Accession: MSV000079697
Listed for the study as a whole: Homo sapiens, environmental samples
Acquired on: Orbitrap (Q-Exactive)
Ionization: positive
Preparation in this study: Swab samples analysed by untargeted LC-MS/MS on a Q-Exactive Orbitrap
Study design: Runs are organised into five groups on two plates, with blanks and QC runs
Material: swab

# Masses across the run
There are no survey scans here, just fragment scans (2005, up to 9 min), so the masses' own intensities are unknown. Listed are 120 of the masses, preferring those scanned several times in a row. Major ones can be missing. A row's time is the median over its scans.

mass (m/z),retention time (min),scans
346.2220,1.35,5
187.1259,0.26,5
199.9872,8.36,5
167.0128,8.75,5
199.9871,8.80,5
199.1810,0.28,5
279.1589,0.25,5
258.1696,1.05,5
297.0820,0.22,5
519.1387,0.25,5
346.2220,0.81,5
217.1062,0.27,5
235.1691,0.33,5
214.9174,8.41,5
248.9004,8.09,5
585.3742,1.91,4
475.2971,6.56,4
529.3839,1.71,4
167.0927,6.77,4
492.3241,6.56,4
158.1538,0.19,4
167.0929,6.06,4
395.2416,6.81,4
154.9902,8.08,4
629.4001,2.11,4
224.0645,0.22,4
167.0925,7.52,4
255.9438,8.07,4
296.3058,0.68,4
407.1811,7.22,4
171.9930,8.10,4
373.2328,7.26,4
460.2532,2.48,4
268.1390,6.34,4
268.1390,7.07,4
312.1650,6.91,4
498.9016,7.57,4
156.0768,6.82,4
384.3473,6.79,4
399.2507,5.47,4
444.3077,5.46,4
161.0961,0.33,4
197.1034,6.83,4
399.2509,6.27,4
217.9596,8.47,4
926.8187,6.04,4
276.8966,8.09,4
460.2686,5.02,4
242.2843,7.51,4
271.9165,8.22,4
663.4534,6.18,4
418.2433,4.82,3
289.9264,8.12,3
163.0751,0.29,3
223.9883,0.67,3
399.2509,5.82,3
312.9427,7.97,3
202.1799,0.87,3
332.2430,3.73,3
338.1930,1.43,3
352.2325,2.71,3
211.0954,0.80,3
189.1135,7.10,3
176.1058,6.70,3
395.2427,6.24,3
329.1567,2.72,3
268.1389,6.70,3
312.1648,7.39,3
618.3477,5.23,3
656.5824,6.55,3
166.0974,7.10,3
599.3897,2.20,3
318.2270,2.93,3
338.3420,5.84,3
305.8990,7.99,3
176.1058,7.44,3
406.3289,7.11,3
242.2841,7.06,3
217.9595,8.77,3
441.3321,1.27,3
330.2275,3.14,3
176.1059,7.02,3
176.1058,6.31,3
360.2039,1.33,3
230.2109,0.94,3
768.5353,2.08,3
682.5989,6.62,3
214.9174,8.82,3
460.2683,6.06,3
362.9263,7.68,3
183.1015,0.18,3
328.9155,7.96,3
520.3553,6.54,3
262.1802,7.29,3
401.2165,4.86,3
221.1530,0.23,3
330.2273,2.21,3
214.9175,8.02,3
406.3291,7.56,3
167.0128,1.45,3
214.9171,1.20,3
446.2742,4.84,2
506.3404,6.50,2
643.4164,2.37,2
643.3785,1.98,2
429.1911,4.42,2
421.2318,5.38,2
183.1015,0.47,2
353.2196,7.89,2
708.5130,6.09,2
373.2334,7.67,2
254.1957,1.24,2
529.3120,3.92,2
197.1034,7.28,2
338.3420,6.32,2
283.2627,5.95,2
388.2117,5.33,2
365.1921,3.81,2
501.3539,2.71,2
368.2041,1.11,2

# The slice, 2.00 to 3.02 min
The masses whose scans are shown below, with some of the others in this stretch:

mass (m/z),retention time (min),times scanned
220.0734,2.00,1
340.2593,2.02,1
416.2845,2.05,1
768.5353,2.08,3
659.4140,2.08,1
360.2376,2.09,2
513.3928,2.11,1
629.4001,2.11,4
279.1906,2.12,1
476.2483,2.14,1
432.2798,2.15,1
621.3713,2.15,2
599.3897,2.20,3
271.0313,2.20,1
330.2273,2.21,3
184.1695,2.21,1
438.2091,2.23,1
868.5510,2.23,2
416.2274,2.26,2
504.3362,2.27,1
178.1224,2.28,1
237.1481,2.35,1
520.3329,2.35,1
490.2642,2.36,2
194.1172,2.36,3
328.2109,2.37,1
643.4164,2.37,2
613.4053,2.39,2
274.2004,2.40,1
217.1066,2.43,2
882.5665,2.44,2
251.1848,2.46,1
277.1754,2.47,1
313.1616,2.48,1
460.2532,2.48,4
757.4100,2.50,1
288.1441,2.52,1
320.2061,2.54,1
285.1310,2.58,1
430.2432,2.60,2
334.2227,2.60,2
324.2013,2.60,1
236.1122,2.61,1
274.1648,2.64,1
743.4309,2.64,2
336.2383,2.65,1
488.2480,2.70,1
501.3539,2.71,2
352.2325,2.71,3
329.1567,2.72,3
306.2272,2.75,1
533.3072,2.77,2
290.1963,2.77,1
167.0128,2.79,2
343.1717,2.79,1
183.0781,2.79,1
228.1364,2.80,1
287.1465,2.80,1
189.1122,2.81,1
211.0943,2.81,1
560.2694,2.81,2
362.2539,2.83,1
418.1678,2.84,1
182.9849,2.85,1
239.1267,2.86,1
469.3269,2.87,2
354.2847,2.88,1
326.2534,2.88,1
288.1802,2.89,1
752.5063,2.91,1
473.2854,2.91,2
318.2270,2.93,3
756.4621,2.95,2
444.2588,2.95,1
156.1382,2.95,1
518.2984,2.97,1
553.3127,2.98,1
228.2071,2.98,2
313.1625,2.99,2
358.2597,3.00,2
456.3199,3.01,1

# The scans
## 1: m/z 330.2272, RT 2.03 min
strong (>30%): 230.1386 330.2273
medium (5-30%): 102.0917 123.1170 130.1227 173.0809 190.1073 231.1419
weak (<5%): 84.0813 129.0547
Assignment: C17H32NO5+; most likely C17H31NO5 as [M+H]+. No structure assigned. Estimated probability 0.81.
Annotated peaks:
  330.2273: C17H32NO5+ (precursor)
  230.1386: C11H20NO4+
  190.1073: C8H16NO4+
  173.0809: C8H13O4+
  130.1227: C7H16NO+
  129.0547: C6H9O3+
  102.0917: C5H12NO+
  84.0813: C5H10N+
Possible structures for C17H31NO5 [M+H]+ (probability):
  0.15 CCOC(=O)CCC(=O)OCCN1C(C)(C)CC(O)CC1(C)C (in silico)
  0.09 CCOC(=O)CCC(=O)OC(C)N1C(C)(C)CC(O)CC1(C)C
  0.76 other

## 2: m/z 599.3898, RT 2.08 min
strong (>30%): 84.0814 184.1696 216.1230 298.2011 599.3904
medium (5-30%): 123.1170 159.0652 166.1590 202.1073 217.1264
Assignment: Tentative composition C31H55N2O9+. Estimated probability 0.67.
Annotated peaks:
  599.3904: C31H55N2O9+ (precursor)
  298.2011: C16H28NO4+
  216.1230: C10H18NO4+
  202.1073: C9H16NO4+
  184.1696: C11H22NO+
  166.1590: C11H20N+
  159.0652: C7H11O4+
  84.0814: C5H10N+

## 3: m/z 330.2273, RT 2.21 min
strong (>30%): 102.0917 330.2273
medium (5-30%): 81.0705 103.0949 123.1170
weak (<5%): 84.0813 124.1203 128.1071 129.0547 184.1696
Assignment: C17H32NO5+; most likely C17H31NO5 as [M+H]+. No structure assigned. Estimated probability 0.90. Likely class: Fatty Acyls.
Annotated peaks:
  330.2273: C17H32NO5+ (precursor)
  129.0547: C6H9O3+
  102.0917: C5H12NO+
  81.0705: C6H9+
Possible structures for C17H31NO5 [M+H]+ (probability):
  0.20 CCOC(=O)CCC(=O)OC1CC(C)(C)N(CCO)C(C)(C)C1 (in silico)
  0.03 CCOC(=O)CCC(=O)OC(C)N1C(C)(C)CC(O)CC1(C)C
  0.77 other

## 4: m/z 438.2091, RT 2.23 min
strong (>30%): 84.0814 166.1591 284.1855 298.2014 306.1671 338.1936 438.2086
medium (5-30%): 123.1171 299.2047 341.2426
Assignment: C20H33NNaO8+; most likely C20H33NO8 as [M+Na]+. No structure assigned. Estimated probability 0.98.
Annotated peaks:
  438.2086: C20H33NNaO8+ (precursor)
  338.1936: C16H29NNaO5+
  306.1671: C15H25NNaO4+
  166.1591: C11H20N+
  84.0814: C5H10N+

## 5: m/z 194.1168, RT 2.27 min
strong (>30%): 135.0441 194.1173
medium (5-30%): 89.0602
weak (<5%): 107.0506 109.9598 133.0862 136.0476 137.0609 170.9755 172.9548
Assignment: Ion formula C11H16NO2+; adduct and structure open. Estimated probability 0.99.
Annotated peaks:
  194.1173: C11H16NO2+ (precursor)
  135.0441: C8H7O2+

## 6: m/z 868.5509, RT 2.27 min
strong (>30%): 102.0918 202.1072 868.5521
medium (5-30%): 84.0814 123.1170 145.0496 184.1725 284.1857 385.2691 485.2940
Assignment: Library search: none. No confident formula. Fragments with one fitting formula: 102.0918 C5H12NO+, 84.0814 C5H10N+.

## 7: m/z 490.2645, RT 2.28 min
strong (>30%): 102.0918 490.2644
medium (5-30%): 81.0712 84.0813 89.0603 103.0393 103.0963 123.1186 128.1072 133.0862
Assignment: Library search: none. Tentative formulas, best first: C23H40NO10+, score 0.70. Assuming C23H40NO10+: peaks explained: 133.0862 C6H13O3+, 103.0393 C4H7O3+, 89.0603 C4H9O2+.

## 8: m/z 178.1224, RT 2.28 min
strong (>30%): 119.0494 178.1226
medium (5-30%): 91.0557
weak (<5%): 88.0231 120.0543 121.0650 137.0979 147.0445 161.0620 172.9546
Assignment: Ion formula C11H16NO+; adduct and structure open. Estimated probability 1.00.
Annotated peaks:
  178.1226: C11H16NO+ (precursor)
  121.0650: C8H9O+
  119.0494: C8H7O+

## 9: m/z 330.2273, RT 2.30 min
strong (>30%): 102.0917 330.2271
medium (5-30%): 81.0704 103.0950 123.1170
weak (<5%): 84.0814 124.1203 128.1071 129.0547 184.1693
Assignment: C17H32NO5+; most likely C17H31NO5 as [M+H]+. No structure assigned. Estimated probability 0.90. Likely class: Fatty Acyls.
Annotated peaks:
  330.2271: C17H32NO5+ (precursor)
  129.0547: C6H9O3+
  102.0917: C5H12NO+
  81.0704: C6H9+
Possible structures for C17H31NO5 [M+H]+ (probability):
  0.20 CCOC(=O)CCC(=O)OC1CC(C)(C)N(CCO)C(C)(C)C1 (in silico)
  0.03 CCOC(=O)CCC(=O)OC(C)N1C(C)(C)CC(O)CC1(C)C
  0.77 other

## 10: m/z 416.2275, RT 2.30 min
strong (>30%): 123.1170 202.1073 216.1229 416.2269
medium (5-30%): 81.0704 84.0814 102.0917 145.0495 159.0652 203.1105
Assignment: Comes out with scan 4, and the two masses fit one molecule, C20H33NO8, as [M+Na]+ there and [M+H]+ here. That would make the ion C20H34NO8+.
Annotated peaks:
  416.2269: C20H34NO8+ (precursor)
  216.1229: C10H18NO4+
  202.1073: C9H16NO4+
  159.0652: C7H11O4+
  145.0495: C6H9O4+
  102.0917: C5H12NO+
  84.0814: C5H10N+
  81.0704: C6H9+

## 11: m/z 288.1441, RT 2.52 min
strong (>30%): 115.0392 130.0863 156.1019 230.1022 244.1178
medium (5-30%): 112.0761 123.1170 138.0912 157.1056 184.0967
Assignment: Ion formula C13H22NO6+; adduct and structure open. Estimated probability 1.00.
Annotated peaks:
  244.1178: C11H18NO5+
  230.1022: C10H16NO5+
  184.0967: C9H14NO3+
  156.1019: C8H14NO2+
  138.0912: C8H12NO+
  130.0863: C6H12NO2+
  115.0392: C5H7O3+
  112.0761: C6H10NO+

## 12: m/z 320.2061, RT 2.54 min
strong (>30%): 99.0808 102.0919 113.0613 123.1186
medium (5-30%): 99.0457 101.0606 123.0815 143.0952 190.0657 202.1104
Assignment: Tentative composition C15H30NO6+. Some main peaks are unassigned, so the spectrum may be mixed.

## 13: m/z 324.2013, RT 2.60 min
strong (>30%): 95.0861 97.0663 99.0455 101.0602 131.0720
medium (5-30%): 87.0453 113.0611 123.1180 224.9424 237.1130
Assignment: Tentative composition C14H30NO7+. Another ion of the same compound would help confirm this.

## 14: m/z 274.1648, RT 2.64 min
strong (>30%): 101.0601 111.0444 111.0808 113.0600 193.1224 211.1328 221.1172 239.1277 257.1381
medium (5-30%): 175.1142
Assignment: Ion formula C13H24NO5+; adduct and structure open. Estimated probability 1.00.
Annotated peaks:
  257.1381: C13H21O5+
  239.1277: C13H19O4+
  221.1172: C13H17O3+
  211.1328: C12H19O3+
  193.1224: C12H17O2+
  113.0600: C6H9O2+
  111.0808: C7H11O+
  111.0444: C6H7O2+
  101.0601: C5H9O2+

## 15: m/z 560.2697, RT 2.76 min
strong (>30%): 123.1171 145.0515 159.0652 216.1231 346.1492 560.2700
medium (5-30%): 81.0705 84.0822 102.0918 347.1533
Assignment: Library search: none. No confident formula. Fragments with one fitting formula: 102.0918 C5H12NO+, 81.0705 C6H9+.

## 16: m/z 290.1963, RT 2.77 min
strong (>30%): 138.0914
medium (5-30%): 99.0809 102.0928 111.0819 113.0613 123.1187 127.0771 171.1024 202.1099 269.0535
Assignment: C14H28NO5+; most likely C14H27NO5 as [M+H]+. No structure assigned. Estimated probability 0.88. Likely class: Carboxylic acids and derivatives. A better scan would help confirm this.
Annotated peaks:
  171.1024: C9H15O3+
  138.0914: C8H12NO+
  99.0809: C6H11O+

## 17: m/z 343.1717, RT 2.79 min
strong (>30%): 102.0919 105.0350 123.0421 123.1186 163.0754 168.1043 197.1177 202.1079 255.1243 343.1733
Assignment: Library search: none. No confident formula. Fragments with one fitting formula: 102.0919 C5H12NO+.

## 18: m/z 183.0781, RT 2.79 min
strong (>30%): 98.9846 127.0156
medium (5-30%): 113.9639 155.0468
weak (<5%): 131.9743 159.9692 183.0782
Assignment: [M+H]+ of C6H15O4P; probably Triethyl phosphate, CCOP(=O)(OCC)OCC or a near isomer. Estimated probability 0.75.
Annotated peaks:
  183.0782: C6H16O4P+ (precursor)
  155.0468: C4H12O4P+
  127.0156: C2H8O4P+
  98.9846: H4O4P+
Possible structures for C6H15O4P [M+H]+ (probability):
  0.49 Triethyl phosphate, CCOP(=O)(OCC)OCC
  0.51 other

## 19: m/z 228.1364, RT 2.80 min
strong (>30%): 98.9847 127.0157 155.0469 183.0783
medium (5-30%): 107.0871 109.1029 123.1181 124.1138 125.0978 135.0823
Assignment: C8H23NO4P+; most likely C8H19O4P as [M+NH4]+. No structure assigned. Estimated probability 0.91.
Annotated peaks:
  183.0783: C6H16O4P+
  155.0469: C4H12O4P+
  127.0157: C2H8O4P+
  98.9847: H4O4P+
Possible structures for C8H19O4P [M+NH4]+ (probability):
  0.40 butyl diethyl phosphate, CCCCOP(=O)(OCC)OCC
  0.03 diethyl 2-methylpropyl phosphate, CCOP(=O)(OCC)OCC(C)C
  0.57 other

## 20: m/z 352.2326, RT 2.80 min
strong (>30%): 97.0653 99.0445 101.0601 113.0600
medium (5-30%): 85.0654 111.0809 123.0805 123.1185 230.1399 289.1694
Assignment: C16H34NO7+; most likely C16H30O7 as [M+NH4]+. No structure assigned. Estimated probability 0.93.
Annotated peaks:
  123.0805: C8H11O+
  113.0600: C6H9O2+
  111.0809: C7H11O+
  101.0601: C5H9O2+
  99.0445: C5H7O2+
  97.0653: C6H9O+
  85.0654: C5H9O+

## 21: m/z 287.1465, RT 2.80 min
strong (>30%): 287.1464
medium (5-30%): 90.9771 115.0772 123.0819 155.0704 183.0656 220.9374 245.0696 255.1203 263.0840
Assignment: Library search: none. No confident formula. Mass differences fit CH4O to 255.1203.

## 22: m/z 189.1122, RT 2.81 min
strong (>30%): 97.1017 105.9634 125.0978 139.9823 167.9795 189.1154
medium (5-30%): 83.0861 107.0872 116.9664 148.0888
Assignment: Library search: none. No confident formula. Mass differences fit CH2O2 + H2O to 125.0978. Fragments with one fitting formula: 97.1017 C7H13+, 83.0861 C6H11+.

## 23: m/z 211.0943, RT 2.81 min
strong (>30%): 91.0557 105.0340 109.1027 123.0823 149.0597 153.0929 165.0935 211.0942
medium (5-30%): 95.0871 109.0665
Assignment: Tentative composition C9H16NaO4+. A better scan would help confirm this.

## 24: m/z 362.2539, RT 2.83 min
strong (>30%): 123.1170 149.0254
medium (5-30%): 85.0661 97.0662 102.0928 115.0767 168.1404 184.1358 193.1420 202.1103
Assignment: Ion formula C18H36NO6+; adduct and structure open. A better scan would help confirm this.

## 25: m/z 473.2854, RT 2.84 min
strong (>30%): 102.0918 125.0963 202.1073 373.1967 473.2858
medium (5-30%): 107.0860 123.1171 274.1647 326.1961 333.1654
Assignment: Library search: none. Tentative formulas, best first: C23H41N2O8+, score 0.38. Fragments with one fitting formula: 107.0860 C8H11+, 102.0918 C5H12NO+.

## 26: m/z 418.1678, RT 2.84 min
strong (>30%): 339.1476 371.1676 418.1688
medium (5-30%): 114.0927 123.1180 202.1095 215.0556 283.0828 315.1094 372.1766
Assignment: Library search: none. No confident formula.

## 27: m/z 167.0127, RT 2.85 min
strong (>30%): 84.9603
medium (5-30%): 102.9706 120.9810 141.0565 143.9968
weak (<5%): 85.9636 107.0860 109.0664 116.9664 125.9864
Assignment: Reads as inorganic or metal-containing ion. Estimated probability 0.80.

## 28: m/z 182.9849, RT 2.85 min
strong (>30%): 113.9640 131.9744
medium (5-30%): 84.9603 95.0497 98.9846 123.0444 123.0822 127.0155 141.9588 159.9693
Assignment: Likely iron adduct ion: FeC5H7N2O2+. A better scan would help confirm this. Estimated probability 0.92.

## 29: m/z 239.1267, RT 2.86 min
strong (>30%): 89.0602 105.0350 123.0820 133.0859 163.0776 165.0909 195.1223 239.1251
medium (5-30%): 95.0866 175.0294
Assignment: Tentative composition C11H20NaO4+. Estimated probability 0.56.
Annotated peaks:
  239.1251: C11H20NaO4+ (precursor)
  165.0909: C10H13O2+
  133.0859: C6H13O3+
  95.0866: C7H11+
  89.0602: C4H9O2+

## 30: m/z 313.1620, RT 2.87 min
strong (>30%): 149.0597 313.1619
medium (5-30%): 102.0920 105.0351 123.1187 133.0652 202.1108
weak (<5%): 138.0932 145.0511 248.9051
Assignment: C14H26NaO6+; most likely C14H26O6 as [M+Na]+. No structure assigned. Estimated probability 0.84. Likely class: Fatty Acyls. Another ion of the same compound would help confirm this.
Annotated peaks:
  313.1619: C14H26NaO6+ (precursor)
  149.0597: C9H9O2+
  133.0652: C9H9O+

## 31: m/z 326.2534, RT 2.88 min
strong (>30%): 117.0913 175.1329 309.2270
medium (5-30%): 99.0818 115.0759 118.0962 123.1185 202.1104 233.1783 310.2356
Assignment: C15H36NO6+; most likely C15H32O6 as [M+NH4]+. No structure assigned. A better scan would help confirm this. Estimated probability 0.77.
Annotated peaks:
  309.2270: C15H33O6+
  175.1329: C9H19O3+
  117.0913: C6H13O2+
  115.0759: C6H11O2+
Possible structures for C15H32O6 [M+NH4]+ (probability):
  0.18 OCCCOCCCOCCCOCCCOCCCO
  0.05 PPG (5), CC(O)COC(C)COC(C)COC(C)COC(C)CO
  0.77 other

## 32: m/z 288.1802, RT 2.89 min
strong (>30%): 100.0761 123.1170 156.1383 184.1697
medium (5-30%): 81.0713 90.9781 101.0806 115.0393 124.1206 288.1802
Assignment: C14H26NO5+; most likely C14H25NO5 as [M+H]+. No structure assigned. Estimated probability 0.91.
Annotated peaks:
  288.1802: C14H26NO5+ (precursor)
  184.1697: C11H22NO+
  156.1383: C9H18NO+
  115.0393: C5H7O3+
  100.0761: C5H10NO+
Possible structures for C14H25NO5 [M+H]+ (probability):
  0.08 COC(=O)CCC(=O)OC1CC(C)(C)N(O)C(C)(C)C1
  0.06 CC1(C)CC(OC(=O)CCCC(=O)O)CC(C)(C)N1O (in silico)
  0.05 CC(CC(=O)O)C(=O)OC1CC(C)(C)N(O)C(C)(C)C1
  0.81 other

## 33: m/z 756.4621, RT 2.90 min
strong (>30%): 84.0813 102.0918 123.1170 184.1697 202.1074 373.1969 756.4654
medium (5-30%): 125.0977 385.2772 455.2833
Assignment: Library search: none. No confident formula. Fragments with one fitting formula: 102.0918 C5H12NO+, 84.0813 C5H10N+.

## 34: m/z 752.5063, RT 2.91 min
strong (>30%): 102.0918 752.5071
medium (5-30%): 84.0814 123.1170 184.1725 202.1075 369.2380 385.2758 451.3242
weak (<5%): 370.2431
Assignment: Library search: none. No confident formula. Fragments with one fitting formula: 102.0918 C5H12NO+, 84.0814 C5H10N+.

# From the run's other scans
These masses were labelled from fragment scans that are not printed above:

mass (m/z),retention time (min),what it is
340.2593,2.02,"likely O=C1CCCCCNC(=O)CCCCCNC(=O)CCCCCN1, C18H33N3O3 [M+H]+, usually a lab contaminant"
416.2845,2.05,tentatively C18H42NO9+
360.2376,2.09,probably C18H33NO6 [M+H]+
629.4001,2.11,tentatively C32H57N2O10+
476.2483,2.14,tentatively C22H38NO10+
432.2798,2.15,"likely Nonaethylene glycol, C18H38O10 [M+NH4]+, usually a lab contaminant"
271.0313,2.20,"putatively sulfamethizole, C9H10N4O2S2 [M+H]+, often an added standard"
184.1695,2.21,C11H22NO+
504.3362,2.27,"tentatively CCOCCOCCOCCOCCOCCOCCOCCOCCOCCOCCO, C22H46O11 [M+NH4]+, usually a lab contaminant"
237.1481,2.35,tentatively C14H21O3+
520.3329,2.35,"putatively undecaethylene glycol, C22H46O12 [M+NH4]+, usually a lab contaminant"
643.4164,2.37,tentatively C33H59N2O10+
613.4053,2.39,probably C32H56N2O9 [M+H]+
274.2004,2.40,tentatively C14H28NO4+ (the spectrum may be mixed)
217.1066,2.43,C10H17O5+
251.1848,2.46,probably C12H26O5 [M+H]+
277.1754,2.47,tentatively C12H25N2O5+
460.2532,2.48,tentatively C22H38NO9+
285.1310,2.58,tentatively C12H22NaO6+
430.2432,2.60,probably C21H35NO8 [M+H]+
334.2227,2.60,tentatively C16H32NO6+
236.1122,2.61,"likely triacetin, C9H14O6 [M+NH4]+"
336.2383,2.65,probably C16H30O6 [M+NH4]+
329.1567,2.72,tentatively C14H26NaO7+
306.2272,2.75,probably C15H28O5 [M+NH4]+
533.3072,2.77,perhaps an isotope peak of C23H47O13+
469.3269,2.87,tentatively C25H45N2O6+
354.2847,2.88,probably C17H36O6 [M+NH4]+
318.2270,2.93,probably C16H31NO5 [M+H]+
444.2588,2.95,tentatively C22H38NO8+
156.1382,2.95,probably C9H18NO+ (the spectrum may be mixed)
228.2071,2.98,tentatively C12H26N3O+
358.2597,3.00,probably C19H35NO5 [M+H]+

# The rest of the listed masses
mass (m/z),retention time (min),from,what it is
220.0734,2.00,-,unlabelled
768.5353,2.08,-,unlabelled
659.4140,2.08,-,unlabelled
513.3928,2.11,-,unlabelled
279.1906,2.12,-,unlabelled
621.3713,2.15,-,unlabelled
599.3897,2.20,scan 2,tentatively C31H55N2O9+
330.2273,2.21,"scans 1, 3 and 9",probably C17H31NO5 [M+H]+
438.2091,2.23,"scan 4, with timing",probably [M+Na]+ of the molecule that gives 416.2274 (C20H33NO8)
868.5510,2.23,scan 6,unlabelled
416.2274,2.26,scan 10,probably C20H33NO8 [M+H]+
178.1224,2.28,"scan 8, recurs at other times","C11H16NO+ (perhaps background, or a peak's tail)"
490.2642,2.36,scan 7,unlabelled
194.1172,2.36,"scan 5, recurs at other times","C11H16NO2+ (perhaps background, or a peak's tail)"
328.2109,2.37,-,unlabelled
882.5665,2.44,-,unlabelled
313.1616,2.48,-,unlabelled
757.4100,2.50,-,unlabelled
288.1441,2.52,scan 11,C13H22NO6+
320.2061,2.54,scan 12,tentatively C15H30NO6+ (the spectrum may be mixed)
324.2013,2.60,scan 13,tentatively C14H30NO7+
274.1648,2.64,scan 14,C13H24NO5+
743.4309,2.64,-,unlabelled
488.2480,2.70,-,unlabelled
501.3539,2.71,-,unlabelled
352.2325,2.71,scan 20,probably C16H30O7 [M+NH4]+
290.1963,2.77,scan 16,probably C14H27NO5 [M+H]+
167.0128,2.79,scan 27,probably an inorganic or metal-containing ion
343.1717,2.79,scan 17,unlabelled
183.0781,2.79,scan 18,"likely Triethyl phosphate or an isomer, C6H15O4P [M+H]+, usually a lab contaminant"
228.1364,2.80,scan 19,probably C8H19O4P [M+NH4]+
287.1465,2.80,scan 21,unlabelled
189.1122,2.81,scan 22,unlabelled
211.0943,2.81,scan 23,tentatively C9H16NaO4+
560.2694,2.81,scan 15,unlabelled
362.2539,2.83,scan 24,probably C18H36NO6+
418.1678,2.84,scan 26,unlabelled
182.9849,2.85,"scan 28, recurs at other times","probably an iron adduct ion (perhaps background, or a peak's tail)"
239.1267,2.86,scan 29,tentatively C11H20NaO4+
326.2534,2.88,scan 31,probably C15H32O6 [M+NH4]+
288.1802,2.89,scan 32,probably C14H25NO5 [M+H]+
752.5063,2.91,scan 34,unlabelled
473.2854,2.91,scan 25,unlabelled
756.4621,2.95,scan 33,unlabelled
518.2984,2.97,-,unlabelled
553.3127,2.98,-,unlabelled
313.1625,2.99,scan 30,probably C14H26O6 [M+Na]+
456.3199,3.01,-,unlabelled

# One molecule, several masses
- At 2.26 min, 2 masses probably come from one molecule, C20H33NO8: 416.2274 [M+H]+ and 438.2091 [M+Na]+.